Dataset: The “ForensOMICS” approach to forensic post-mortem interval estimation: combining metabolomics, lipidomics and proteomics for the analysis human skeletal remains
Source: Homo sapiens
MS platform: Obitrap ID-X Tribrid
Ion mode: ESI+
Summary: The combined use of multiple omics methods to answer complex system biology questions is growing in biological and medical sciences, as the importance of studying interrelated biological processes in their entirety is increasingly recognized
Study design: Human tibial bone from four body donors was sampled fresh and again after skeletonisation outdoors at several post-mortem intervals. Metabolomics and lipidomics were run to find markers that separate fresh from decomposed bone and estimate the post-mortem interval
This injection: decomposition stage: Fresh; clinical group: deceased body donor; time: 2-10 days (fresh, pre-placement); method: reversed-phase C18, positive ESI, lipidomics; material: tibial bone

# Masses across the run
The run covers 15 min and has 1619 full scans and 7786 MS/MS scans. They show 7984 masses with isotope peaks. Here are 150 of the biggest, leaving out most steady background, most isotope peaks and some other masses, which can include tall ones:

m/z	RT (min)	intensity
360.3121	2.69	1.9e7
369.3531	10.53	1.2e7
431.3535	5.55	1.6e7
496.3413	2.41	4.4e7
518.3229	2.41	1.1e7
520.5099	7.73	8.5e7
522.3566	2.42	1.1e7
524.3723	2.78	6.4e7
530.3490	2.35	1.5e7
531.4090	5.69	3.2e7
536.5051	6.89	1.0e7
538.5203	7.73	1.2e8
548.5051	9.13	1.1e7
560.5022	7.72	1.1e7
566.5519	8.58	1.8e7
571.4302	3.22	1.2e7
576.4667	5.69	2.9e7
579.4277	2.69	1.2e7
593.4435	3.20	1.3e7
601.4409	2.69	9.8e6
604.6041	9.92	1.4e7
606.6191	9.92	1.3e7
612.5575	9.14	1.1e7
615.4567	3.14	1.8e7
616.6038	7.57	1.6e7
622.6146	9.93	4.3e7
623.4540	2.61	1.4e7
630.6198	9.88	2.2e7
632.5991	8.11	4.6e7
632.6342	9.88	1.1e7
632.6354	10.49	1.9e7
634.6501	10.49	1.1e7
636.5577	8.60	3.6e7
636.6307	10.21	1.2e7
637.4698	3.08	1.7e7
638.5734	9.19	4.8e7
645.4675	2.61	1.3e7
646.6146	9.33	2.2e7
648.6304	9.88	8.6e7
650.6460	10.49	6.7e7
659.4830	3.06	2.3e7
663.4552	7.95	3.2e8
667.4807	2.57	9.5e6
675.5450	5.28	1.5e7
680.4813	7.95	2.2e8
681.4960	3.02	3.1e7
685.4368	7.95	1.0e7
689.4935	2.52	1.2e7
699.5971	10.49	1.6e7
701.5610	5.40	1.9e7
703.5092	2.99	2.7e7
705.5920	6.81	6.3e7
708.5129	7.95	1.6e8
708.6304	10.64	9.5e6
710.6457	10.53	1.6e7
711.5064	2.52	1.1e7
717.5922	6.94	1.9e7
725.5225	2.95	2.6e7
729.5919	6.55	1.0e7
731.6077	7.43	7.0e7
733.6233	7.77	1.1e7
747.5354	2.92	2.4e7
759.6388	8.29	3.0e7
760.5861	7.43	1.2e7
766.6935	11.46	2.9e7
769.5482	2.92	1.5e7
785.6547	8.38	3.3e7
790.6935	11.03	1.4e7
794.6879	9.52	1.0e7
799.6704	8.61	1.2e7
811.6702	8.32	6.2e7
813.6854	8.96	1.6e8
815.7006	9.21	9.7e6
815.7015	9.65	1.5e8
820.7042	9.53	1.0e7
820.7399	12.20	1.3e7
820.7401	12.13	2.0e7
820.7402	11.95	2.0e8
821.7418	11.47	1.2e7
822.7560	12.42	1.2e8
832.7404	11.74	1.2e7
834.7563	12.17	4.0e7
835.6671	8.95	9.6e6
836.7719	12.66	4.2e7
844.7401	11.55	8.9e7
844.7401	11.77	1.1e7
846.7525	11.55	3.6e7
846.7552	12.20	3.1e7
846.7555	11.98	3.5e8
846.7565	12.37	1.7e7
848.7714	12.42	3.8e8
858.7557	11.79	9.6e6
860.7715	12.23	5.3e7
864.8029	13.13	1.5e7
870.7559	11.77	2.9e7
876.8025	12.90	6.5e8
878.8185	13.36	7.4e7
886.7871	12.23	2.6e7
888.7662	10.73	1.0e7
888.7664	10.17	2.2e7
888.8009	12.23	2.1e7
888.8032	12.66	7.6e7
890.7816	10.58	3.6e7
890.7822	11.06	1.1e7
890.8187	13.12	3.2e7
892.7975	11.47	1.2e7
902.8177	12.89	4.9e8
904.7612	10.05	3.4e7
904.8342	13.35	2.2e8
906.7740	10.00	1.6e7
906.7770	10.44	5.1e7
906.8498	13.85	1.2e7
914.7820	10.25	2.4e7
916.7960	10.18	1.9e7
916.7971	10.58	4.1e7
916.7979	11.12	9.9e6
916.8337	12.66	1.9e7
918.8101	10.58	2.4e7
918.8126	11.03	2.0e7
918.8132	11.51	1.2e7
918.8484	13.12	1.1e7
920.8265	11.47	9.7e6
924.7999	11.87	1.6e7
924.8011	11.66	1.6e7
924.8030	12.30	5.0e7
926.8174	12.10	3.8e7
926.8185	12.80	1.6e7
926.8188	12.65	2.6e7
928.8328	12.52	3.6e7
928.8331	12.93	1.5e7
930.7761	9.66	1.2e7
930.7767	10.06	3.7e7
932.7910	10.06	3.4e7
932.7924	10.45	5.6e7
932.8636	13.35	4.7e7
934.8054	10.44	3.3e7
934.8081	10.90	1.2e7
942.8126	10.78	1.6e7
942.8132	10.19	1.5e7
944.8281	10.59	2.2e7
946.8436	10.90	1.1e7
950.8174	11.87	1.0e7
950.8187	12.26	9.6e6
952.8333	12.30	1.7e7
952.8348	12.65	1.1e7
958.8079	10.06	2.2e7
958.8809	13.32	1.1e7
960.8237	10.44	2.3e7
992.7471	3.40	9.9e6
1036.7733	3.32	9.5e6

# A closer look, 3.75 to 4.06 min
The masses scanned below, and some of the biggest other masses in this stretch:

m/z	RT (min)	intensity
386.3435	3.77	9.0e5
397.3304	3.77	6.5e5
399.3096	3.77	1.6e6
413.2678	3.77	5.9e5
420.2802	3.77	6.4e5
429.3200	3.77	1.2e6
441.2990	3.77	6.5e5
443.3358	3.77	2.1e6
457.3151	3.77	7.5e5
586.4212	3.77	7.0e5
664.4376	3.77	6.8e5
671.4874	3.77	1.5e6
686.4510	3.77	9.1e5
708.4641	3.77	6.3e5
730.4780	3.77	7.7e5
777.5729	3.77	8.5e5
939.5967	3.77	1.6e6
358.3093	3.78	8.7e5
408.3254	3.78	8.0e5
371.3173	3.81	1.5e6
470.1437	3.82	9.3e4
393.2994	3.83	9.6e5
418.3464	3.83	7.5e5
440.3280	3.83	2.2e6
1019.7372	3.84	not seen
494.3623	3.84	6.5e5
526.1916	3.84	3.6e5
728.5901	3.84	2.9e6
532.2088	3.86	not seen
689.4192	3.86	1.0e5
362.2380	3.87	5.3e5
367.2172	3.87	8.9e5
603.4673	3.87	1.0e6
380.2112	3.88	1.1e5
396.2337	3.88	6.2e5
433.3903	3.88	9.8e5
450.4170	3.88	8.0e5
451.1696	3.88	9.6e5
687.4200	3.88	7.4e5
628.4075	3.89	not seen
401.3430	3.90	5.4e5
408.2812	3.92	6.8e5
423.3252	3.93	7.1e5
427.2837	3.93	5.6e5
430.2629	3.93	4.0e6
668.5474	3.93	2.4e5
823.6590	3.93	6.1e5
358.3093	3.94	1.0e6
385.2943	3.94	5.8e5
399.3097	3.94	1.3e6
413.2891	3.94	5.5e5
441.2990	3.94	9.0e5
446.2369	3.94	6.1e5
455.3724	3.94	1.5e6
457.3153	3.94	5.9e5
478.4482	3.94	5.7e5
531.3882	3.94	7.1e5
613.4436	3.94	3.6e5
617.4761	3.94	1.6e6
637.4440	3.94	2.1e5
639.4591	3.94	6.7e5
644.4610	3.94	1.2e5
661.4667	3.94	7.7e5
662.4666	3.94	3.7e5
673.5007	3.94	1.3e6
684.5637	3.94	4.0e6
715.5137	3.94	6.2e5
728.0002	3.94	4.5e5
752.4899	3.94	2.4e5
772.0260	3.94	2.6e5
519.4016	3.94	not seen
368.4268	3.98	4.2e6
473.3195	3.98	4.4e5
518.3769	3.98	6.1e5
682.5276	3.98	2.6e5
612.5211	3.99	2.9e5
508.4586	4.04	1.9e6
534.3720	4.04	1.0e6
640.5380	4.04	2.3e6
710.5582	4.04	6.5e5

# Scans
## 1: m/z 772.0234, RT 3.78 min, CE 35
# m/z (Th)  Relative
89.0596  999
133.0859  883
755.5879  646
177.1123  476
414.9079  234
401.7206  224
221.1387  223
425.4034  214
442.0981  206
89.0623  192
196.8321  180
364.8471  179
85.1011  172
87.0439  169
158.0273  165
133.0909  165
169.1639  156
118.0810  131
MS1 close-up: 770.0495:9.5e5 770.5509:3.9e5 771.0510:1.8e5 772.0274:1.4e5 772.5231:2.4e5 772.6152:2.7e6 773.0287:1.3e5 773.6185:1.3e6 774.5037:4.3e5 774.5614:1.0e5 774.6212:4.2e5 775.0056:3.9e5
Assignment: Small ions: 89.0596 C4H9O2+, 87.0439 C4H7O2+, 85.1011 C6H13+. The spectrum may be mixed.

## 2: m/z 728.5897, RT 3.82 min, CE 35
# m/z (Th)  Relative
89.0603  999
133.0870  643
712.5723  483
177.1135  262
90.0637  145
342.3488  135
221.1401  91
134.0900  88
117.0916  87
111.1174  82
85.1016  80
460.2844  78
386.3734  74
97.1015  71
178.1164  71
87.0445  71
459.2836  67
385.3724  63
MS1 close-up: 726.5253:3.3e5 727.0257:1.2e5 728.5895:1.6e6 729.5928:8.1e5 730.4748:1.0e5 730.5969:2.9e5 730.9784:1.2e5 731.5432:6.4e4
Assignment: The ion is C38H82NO11+. This scan alone may not settle the call.

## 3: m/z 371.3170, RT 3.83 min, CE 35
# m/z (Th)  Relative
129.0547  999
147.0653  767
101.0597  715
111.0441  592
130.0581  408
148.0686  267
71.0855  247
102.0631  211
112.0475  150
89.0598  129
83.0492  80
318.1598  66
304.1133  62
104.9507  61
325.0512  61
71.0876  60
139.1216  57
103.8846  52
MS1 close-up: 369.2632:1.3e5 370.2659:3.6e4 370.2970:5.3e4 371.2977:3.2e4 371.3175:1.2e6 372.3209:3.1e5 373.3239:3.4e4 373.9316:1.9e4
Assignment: C22H42O4, [M+H]+: Di(2-ethylhexyl) adipate or an isomer (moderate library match). C(C)CCC(CC)COC(=O)CCCCC(=O)OCC(CC)CCCC. Compound class: Fatty Acyls.
Peaks: 71.0855 C5H11+; 83.0492 C5H7O+; 101.0597 C5H9O2+; 111.0441 C6H7O2+; 129.0547 C6H9O3+; 147.0653 C6H11O4+

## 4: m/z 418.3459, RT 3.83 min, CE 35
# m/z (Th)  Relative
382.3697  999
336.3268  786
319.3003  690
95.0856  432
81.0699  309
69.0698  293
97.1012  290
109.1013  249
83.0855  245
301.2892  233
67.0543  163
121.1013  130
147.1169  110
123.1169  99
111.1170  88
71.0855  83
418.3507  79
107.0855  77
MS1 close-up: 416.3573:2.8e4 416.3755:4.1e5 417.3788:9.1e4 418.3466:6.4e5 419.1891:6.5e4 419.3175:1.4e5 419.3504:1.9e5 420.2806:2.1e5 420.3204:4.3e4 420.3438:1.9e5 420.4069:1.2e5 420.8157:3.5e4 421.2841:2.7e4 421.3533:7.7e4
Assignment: Precursor loses HCl to 382.3697. Small ions: 147.1169 C11H15+, 123.1169 C9H15+, 121.1013 C9H13+, 111.1170 C8H15+, 109.1013 C8H13+, 107.0855 C8H11+, 97.1012 C7H13+, 95.0856 C7H11+, 83.0855 C6H11+, 81.0699 C6H9+, 71.0855 C5H11+, 69.0698 C5H9+, 67.0543 C5H7+.

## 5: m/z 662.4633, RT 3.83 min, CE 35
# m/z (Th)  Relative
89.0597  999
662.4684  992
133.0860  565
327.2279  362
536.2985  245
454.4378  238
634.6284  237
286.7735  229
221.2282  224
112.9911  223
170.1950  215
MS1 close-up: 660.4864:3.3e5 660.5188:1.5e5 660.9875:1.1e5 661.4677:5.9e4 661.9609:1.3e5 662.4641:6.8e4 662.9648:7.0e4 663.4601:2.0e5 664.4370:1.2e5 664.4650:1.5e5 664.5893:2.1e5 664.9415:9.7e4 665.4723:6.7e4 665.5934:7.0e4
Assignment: Small ions: 89.0597 C4H9O2+. The spectrum may be mixed.

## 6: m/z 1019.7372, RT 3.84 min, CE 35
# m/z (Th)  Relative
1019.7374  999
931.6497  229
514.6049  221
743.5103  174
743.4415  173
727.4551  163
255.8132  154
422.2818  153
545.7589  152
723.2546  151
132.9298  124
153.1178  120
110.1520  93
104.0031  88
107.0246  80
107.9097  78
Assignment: Tentative composition C58H105N2O8P2+. This ion alone may not settle the call.

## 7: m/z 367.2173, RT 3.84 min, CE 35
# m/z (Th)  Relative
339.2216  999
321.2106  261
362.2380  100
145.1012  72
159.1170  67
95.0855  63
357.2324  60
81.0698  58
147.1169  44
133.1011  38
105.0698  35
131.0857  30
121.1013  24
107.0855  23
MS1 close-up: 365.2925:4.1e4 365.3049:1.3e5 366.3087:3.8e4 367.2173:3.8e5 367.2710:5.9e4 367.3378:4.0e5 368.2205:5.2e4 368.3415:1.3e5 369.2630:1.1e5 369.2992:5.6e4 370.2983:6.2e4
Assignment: Formula candidates: C18H31N4O2S+, score 0.55. The first would be C18H30N4O2S as [M+H]+. Under C18H31N4O2S+: peaks explained: 339.2216 C17H31N4OS+, 321.2106 C17H29N4S+, 159.1170 C12H15+, 147.1169 C11H15+, 145.1012 C11H13+, 95.0855 C7H11+, 81.0698 C6H9+. Precursor loses CO to 339.2216. The spectrum may be mixed.

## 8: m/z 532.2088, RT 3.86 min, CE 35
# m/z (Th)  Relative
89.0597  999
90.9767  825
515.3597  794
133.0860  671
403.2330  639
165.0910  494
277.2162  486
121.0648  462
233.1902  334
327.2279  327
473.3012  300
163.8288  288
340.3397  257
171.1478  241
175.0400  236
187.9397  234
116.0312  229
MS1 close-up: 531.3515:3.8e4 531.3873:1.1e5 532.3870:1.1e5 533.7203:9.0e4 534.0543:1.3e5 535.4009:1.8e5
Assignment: Small ions: 121.0648 C8H9O+, 89.0597 C4H9O2+.

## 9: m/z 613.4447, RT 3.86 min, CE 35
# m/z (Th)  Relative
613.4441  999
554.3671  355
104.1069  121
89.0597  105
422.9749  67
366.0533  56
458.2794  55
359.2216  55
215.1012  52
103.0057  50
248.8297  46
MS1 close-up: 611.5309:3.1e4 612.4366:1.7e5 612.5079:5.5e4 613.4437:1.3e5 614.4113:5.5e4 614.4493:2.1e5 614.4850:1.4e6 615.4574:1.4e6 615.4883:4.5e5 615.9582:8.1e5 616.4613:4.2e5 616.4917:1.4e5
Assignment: Small ions: 104.1069 C5H14NO+, 89.0597 C4H9O2+.

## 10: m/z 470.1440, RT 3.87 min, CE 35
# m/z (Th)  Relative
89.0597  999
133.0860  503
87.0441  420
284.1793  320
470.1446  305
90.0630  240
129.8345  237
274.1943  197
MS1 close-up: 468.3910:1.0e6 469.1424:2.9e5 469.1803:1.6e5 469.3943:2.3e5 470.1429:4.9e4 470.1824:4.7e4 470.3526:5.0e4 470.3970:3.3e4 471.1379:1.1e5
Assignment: Small ions: 89.0597 C4H9O2+, 87.0441 C4H7O2+. The spectrum may be mixed.

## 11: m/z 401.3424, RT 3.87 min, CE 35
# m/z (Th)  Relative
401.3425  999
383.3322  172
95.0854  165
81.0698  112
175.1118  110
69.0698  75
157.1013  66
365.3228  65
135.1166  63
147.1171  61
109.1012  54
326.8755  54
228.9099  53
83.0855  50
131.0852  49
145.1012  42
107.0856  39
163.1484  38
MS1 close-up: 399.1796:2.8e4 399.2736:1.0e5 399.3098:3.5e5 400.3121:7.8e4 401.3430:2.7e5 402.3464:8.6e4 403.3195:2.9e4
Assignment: The ion is C27H45O2+. Confidence 1.00. Class: Steroids and steroid derivatives.
Peaks: 69.0698 C5H9+; 81.0698 C6H9+; 83.0855 C6H11+; 95.0854 C7H11+; 107.0856 C8H11+; 109.1012 C8H13+; 131.0852 C10H11+; 135.1166 C10H15+; 145.1012 C11H13+; 147.1171 C11H15+; 157.1013 C12H13+; 163.1484 C12H19+; 175.1118 C12H15O+; 383.3322 C27H43O+ (loss of H2O); 401.3425 precursor

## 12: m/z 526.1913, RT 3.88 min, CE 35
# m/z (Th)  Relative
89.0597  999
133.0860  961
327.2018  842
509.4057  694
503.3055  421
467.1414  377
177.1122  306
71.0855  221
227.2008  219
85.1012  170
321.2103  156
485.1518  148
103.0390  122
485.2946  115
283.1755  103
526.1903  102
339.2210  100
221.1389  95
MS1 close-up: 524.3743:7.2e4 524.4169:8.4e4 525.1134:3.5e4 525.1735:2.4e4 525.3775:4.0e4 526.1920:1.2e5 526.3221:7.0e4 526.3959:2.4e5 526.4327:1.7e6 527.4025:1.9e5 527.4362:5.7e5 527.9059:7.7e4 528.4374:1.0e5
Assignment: Small ions: 103.0390 C4H7O3+, 89.0597 C4H9O2+, 85.1012 C6H13+, 71.0855 C5H11+. The spectrum may be mixed.

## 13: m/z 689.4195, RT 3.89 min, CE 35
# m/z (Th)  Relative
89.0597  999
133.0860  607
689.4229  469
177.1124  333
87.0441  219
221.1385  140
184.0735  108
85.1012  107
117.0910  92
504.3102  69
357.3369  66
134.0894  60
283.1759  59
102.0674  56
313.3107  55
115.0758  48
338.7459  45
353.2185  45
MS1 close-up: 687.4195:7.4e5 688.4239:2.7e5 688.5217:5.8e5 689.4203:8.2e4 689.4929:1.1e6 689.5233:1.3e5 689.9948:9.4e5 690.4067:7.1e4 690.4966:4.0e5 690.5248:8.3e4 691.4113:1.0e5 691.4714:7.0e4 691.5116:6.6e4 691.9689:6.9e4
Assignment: Small ions: 117.0910 C6H13O2+, 89.0597 C4H9O2+, 87.0441 C4H7O2+, 85.1012 C6H13+. The spectrum may be mixed.

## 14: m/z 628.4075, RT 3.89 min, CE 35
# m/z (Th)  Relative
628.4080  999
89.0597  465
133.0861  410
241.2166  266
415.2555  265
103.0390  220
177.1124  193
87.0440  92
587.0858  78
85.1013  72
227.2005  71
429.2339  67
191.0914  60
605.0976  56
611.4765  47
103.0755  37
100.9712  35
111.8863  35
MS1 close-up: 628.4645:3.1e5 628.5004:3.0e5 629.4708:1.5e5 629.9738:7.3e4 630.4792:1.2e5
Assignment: Formula candidates: C33H58NO10+, score 0.43. Small ions: 103.0755 C5H11O2+, 103.0390 C4H7O3+, 89.0597 C4H9O2+, 87.0440 C4H7O2+, 85.1013 C6H13+.

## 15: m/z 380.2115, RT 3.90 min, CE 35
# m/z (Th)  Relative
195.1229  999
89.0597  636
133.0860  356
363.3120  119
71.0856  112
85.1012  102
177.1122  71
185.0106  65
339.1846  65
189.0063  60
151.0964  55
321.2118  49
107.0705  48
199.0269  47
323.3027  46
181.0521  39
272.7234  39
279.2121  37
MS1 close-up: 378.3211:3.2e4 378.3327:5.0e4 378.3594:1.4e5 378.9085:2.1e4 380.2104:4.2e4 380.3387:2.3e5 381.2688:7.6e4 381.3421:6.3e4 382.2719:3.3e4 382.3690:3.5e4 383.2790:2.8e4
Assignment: Formula candidates: C17H34NO6S+, score 0.24. Small ions: 89.0597 C4H9O2+, 85.1012 C6H13+, 71.0856 C5H11+. The spectrum may be mixed.

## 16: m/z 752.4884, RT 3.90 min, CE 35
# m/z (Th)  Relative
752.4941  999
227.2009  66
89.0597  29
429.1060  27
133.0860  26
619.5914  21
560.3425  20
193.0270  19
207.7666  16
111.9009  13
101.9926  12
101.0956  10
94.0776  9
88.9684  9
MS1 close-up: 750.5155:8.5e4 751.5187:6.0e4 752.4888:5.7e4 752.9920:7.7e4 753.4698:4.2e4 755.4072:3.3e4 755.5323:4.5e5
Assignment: Small ions: 89.0597 C4H9O2+. The spectrum may be mixed.

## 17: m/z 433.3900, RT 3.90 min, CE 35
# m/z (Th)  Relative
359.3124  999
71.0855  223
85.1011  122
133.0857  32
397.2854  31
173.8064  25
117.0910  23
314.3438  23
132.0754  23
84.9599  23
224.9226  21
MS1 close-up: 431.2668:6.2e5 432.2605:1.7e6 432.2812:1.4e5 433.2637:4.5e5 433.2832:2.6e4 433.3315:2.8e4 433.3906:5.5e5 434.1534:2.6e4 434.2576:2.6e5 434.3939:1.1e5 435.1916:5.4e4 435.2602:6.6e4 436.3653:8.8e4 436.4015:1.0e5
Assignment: Tentative composition C25H53O5+. This scan alone may not settle the call.

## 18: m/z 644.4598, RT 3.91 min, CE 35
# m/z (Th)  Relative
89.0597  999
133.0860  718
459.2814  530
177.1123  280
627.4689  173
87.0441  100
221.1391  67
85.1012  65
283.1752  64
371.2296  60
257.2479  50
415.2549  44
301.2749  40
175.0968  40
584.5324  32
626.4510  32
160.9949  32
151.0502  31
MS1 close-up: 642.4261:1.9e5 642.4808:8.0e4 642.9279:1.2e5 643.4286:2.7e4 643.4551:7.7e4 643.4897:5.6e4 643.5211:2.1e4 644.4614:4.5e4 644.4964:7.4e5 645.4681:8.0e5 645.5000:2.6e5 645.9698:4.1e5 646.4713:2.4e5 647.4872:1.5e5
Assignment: Small ions: 89.0597 C4H9O2+, 87.0441 C4H7O2+, 85.1012 C6H13+. The spectrum may be mixed.

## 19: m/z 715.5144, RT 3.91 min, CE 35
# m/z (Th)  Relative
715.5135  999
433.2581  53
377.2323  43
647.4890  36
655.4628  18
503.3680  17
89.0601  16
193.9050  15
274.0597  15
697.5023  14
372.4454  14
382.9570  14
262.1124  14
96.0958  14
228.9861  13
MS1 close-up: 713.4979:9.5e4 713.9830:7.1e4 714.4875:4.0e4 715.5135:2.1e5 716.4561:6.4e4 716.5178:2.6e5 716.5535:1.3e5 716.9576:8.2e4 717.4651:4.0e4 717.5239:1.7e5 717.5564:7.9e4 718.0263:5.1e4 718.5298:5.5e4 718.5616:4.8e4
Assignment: Precursor loses H2O to 697.5023. Small ions: 89.0601 C4H9O2+.

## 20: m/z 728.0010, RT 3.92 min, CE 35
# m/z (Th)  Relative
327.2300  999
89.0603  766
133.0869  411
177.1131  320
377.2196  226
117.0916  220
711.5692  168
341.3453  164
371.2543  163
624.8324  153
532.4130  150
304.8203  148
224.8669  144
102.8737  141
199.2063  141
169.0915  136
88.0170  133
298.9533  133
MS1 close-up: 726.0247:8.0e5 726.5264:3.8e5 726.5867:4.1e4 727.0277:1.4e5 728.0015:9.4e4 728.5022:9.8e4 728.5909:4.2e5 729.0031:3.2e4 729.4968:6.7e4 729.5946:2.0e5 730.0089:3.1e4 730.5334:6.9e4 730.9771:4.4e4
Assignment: Small ions: 117.0916 C6H13O2+, 89.0603 C4H9O2+. The spectrum may be mixed.

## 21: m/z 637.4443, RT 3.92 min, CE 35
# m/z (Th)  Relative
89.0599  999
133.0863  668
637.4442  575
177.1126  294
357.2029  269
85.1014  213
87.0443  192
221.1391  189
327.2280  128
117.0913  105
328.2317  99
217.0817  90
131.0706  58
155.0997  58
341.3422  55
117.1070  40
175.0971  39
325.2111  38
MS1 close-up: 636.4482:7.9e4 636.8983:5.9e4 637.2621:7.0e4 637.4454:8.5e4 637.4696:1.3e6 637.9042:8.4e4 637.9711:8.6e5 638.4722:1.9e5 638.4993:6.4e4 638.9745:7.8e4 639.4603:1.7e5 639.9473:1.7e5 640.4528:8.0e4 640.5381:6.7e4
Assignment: Small ions: 131.0706 C6H11O3+, 117.0913 C6H13O2+, 89.0599 C4H9O2+, 87.0443 C4H7O2+, 85.1014 C6H13+. The spectrum may be mixed.

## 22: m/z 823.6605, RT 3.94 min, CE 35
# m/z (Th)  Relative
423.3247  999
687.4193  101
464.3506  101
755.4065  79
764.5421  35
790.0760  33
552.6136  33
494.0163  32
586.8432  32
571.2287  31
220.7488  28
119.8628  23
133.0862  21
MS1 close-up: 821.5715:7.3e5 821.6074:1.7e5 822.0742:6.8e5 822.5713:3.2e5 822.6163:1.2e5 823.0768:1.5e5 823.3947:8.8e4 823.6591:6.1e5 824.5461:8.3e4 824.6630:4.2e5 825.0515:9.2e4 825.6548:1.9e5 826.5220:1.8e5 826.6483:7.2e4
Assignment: Tentative composition C54H88NaO4+. This scan alone may not settle the call. Confidence 0.80.

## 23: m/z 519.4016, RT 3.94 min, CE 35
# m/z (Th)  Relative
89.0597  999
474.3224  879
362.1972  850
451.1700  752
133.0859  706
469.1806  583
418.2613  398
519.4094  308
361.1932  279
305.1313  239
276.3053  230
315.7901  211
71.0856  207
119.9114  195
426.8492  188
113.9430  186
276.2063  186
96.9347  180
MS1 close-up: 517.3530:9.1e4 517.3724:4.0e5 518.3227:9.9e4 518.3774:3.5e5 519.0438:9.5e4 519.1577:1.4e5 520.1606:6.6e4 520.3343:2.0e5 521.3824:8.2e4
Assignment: Small ions: 89.0597 C4H9O2+, 71.0856 C5H11+.

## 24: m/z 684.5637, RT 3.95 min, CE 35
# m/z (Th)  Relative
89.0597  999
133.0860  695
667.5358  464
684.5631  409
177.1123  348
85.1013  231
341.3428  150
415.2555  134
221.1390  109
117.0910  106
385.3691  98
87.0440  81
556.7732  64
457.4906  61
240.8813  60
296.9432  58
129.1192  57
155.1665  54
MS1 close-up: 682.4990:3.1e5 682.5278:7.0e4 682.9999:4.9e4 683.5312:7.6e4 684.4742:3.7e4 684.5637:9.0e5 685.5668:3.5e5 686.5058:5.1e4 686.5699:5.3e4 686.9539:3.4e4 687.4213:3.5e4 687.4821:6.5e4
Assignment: [M+NH4]+ of C36H74O10; a weak lead is CCCCCCCCCCCCCCCCCCOCCOCCOCCOCCOCCOCCOCCOCCOCCO or something close to it. Confidence 0.56. Class: Organooxygen compounds.
Peaks: 85.1013 C6H13+; 87.0440 C4H7O2+; 117.0910 C6H13O2+; 341.3428 C22H45O2+; 415.2555 C18H39O10+; 667.5358 C36H75O10+ (loss of NH3); 684.5631 precursor

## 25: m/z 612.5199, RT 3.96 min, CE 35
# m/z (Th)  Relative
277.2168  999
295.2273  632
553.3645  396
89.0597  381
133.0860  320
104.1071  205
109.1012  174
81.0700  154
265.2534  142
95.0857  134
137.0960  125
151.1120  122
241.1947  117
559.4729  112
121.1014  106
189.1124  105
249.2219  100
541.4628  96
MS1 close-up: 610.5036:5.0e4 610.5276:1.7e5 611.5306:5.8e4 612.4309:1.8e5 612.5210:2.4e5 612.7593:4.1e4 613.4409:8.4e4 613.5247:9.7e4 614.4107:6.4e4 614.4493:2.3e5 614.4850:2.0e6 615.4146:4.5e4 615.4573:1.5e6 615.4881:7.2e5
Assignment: Tentative composition C36H70NO6+. Confidence 0.68.
Peaks: 81.0700 C6H9+; 95.0857 C7H11+; 109.1012 C8H13+; 121.1014 C9H13+; 137.0960 C9H13O+; 151.1120 C10H15O+; 189.1124 C9H17O4+; 241.1947 C18H25+; 249.2219 C17H29O+; 265.2534 C18H33O+; 277.2168 C18H29O2+; 295.2273 C18H31O3+; 541.4628 C36H61O3+; 559.4729 C36H63O4+ (loss of 2 H2O + NH3)

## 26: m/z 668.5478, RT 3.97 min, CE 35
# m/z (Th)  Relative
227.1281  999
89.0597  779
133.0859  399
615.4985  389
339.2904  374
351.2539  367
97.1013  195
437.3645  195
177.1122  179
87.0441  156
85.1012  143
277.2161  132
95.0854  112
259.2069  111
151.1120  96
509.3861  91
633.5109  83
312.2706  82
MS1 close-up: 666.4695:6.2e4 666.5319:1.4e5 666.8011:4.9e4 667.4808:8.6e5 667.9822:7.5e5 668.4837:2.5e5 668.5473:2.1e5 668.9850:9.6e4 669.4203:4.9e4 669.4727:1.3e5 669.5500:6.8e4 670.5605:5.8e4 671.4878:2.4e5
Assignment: Tentative composition C39H74NO7+. The spectrum may be mixed.
Peaks: 85.1012 C6H13+; 87.0441 C4H7O2+; 95.0854 C7H11+; 97.1013 C7H13+; 151.1120 C10H15O+; 227.1281 C12H19O4+; 277.2161 C18H29O2+; 339.2904 C21H39O3+; 351.2539 C21H35O4+; 615.4985 C39H67O5+ (loss of 2 H2O + NH3); 633.5109 C39H69O6+ (loss of H2O + NH3)

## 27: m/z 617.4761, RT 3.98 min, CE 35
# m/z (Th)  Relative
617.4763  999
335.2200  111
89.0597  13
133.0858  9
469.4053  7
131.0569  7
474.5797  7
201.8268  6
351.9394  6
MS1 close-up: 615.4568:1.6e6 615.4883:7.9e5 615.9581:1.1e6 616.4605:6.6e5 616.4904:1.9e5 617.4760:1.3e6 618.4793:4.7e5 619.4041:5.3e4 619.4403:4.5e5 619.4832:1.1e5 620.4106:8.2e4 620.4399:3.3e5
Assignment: C36H66NaO6+; most likely C36H66O6 as [M+Na]+. No structure assigned. This ion alone may not settle the call. Confidence 0.83.
Peaks: 335.2200 C18H32NaO4+; 617.4763 precursor

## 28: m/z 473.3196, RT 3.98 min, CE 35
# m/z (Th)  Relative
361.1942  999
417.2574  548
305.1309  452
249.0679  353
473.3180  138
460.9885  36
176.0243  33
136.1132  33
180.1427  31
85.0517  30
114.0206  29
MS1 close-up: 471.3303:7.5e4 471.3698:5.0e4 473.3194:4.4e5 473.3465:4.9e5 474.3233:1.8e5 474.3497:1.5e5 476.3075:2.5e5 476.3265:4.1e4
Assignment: C29H46O3P+; most likely C29H45O3P as [M+H]+. No structure assigned. Confidence 0.91. Class: Benzene and substituted derivatives.
Structure candidates for C29H45O3P [M+H]+, most likely first: CC(C)(C)c1ccc(OP(C)(=O)Oc2ccc(C(C)(C)C)cc2C(C)(C)C)c(C(C)(C)C)c1 25%; bis(2,4-ditert-butylphenyl) methyl phosphite, COP(Oc1ccc(C(C)(C)C)cc1C(C)(C)C)Oc1ccc(C(C)(C)C)cc1C(C)(C)C 14%; Cc1cc(C(C)(C)C)c(OP(O)Oc2ccc(C(C)(C)C)cc2C(C)(C)C)c(C(C)(C)C)c1 11%; other 50%
Peaks: 249.0679 C13H14O3P+; 305.1309 C17H22O3P+; 361.1942 C21H30O3P+; 473.3180 precursor

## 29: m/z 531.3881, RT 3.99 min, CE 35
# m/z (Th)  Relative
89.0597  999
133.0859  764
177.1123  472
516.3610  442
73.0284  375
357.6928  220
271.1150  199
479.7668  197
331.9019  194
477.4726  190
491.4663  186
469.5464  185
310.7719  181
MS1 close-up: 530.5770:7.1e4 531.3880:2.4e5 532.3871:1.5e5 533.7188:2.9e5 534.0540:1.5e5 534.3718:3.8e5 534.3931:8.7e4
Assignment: Small ions: 89.0597 C4H9O2+, 73.0284 C3H5O2+.

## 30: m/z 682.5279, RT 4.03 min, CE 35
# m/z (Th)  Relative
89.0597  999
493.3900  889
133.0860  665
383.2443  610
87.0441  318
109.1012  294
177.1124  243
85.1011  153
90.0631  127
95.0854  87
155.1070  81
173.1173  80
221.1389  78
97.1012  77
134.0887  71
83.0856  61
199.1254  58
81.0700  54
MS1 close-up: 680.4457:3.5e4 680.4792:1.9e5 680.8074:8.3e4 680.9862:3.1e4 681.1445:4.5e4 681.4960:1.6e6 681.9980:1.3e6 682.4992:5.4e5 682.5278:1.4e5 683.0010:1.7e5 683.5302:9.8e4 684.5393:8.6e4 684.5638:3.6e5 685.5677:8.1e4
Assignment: Tentative composition C39H72NO8+. The spectrum may be mixed.
Peaks: 81.0700 C6H9+; 83.0856 C6H11+; 85.1011 C6H13+; 87.0441 C4H7O2+; 95.0854 C7H11+; 97.1012 C7H13+; 109.1012 C8H13+; 155.1070 C9H15O2+; 173.1173 C9H17O3+; 383.2443 C21H35O6+; 493.3900 C30H53O5+

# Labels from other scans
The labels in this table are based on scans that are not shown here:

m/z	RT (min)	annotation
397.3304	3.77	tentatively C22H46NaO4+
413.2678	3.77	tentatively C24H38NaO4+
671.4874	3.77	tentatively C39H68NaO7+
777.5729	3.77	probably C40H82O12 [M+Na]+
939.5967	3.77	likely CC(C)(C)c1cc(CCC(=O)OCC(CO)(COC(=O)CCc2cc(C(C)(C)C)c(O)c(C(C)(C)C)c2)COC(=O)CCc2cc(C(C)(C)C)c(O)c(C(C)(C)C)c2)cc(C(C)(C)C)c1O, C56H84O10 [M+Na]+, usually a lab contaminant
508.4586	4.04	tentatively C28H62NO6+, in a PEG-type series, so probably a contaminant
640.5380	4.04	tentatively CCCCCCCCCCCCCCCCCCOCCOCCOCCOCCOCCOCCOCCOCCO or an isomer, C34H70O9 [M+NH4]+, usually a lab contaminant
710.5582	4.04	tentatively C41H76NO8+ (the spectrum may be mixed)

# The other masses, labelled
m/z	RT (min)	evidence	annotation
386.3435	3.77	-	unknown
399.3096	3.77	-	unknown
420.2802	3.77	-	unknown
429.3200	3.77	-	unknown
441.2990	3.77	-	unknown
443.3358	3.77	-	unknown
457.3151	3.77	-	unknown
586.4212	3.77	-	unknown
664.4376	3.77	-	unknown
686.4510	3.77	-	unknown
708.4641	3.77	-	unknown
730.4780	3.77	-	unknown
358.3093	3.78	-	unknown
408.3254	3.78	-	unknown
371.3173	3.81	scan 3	tentatively Di(2-ethylhexyl) adipate or an isomer, C22H42O4 [M+H]+, usually a lab contaminant
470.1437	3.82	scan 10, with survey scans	probably an isotope peak of 469.1423
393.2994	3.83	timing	probably [M+Na]+ of the molecule that gives 371.3173 (tentatively Di(2-ethylhexyl) adipate or an isomer), usually a lab contaminant
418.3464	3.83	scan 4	unknown
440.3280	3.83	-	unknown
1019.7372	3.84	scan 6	tentatively C58H105N2O8P2+ (not in the survey scan, so doubtful)
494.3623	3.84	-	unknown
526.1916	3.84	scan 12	unknown
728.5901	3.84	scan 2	probably C38H82NO11+, in a PEG-type series, so probably a contaminant
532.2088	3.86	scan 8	unknown
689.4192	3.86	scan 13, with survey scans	probably an isotope peak of 687.4200
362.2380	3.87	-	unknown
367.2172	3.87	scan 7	unknown
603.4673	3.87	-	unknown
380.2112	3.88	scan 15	unknown
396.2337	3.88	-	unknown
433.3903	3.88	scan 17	tentatively C25H53O5+
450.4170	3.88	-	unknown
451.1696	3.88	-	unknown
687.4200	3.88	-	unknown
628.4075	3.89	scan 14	unknown
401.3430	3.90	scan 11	C27H45O2+
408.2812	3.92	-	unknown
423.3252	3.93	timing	probably an in-source fragment of the molecule that gives 823.6590 (tentatively C54H88NaO4+)
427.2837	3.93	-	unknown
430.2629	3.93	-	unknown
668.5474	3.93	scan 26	tentatively C39H74NO7+ (the spectrum may be mixed)
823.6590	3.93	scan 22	tentatively C54H88NaO4+
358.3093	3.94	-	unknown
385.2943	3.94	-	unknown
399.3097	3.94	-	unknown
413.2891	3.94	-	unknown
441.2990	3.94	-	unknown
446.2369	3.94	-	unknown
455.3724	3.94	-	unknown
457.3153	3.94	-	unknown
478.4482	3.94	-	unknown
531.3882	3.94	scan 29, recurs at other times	unknown (perhaps background, or a peak's tail)
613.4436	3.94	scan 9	unknown
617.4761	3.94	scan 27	probably C36H66O6 [M+Na]+
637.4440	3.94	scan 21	unknown
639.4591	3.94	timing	probably [M+2Na-H]+ of the molecule that gives 617.4761 (C36H66O6)
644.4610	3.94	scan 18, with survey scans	probably an isotope peak of 643.4557
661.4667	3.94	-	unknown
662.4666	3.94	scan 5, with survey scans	probably an isotope peak of 661.4667
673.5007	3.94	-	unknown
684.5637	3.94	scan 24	tentatively CCCCCCCCCCCCCCCCCCOCCOCCOCCOCCOCCOCCOCCOCCOCCO or an isomer, C36H74O10 [M+NH4]+, usually a lab contaminant
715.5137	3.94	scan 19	unknown
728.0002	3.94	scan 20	unknown
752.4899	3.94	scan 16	unknown
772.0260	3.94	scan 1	unknown
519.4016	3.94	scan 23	unknown
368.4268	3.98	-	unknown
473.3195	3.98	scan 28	probably C29H45O3P [M+H]+
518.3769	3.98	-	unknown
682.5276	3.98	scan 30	tentatively C39H72NO8+ (the spectrum may be mixed)
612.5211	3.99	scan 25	tentatively C36H70NO6+
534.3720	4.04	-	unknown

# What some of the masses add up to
- At 3.81 min, 2 masses probably come from one molecule, tentatively Di(2-ethylhexyl) adipate or an isomer (C22H42O4), usually a lab contaminant: 371.3173 [M+H]+ and 393.2994 [M+Na]+.
- At 3.94 min, 2 masses probably come from one molecule, C36H66O6: 617.4761 [M+Na]+ and 639.4591 [M+2Na-H]+.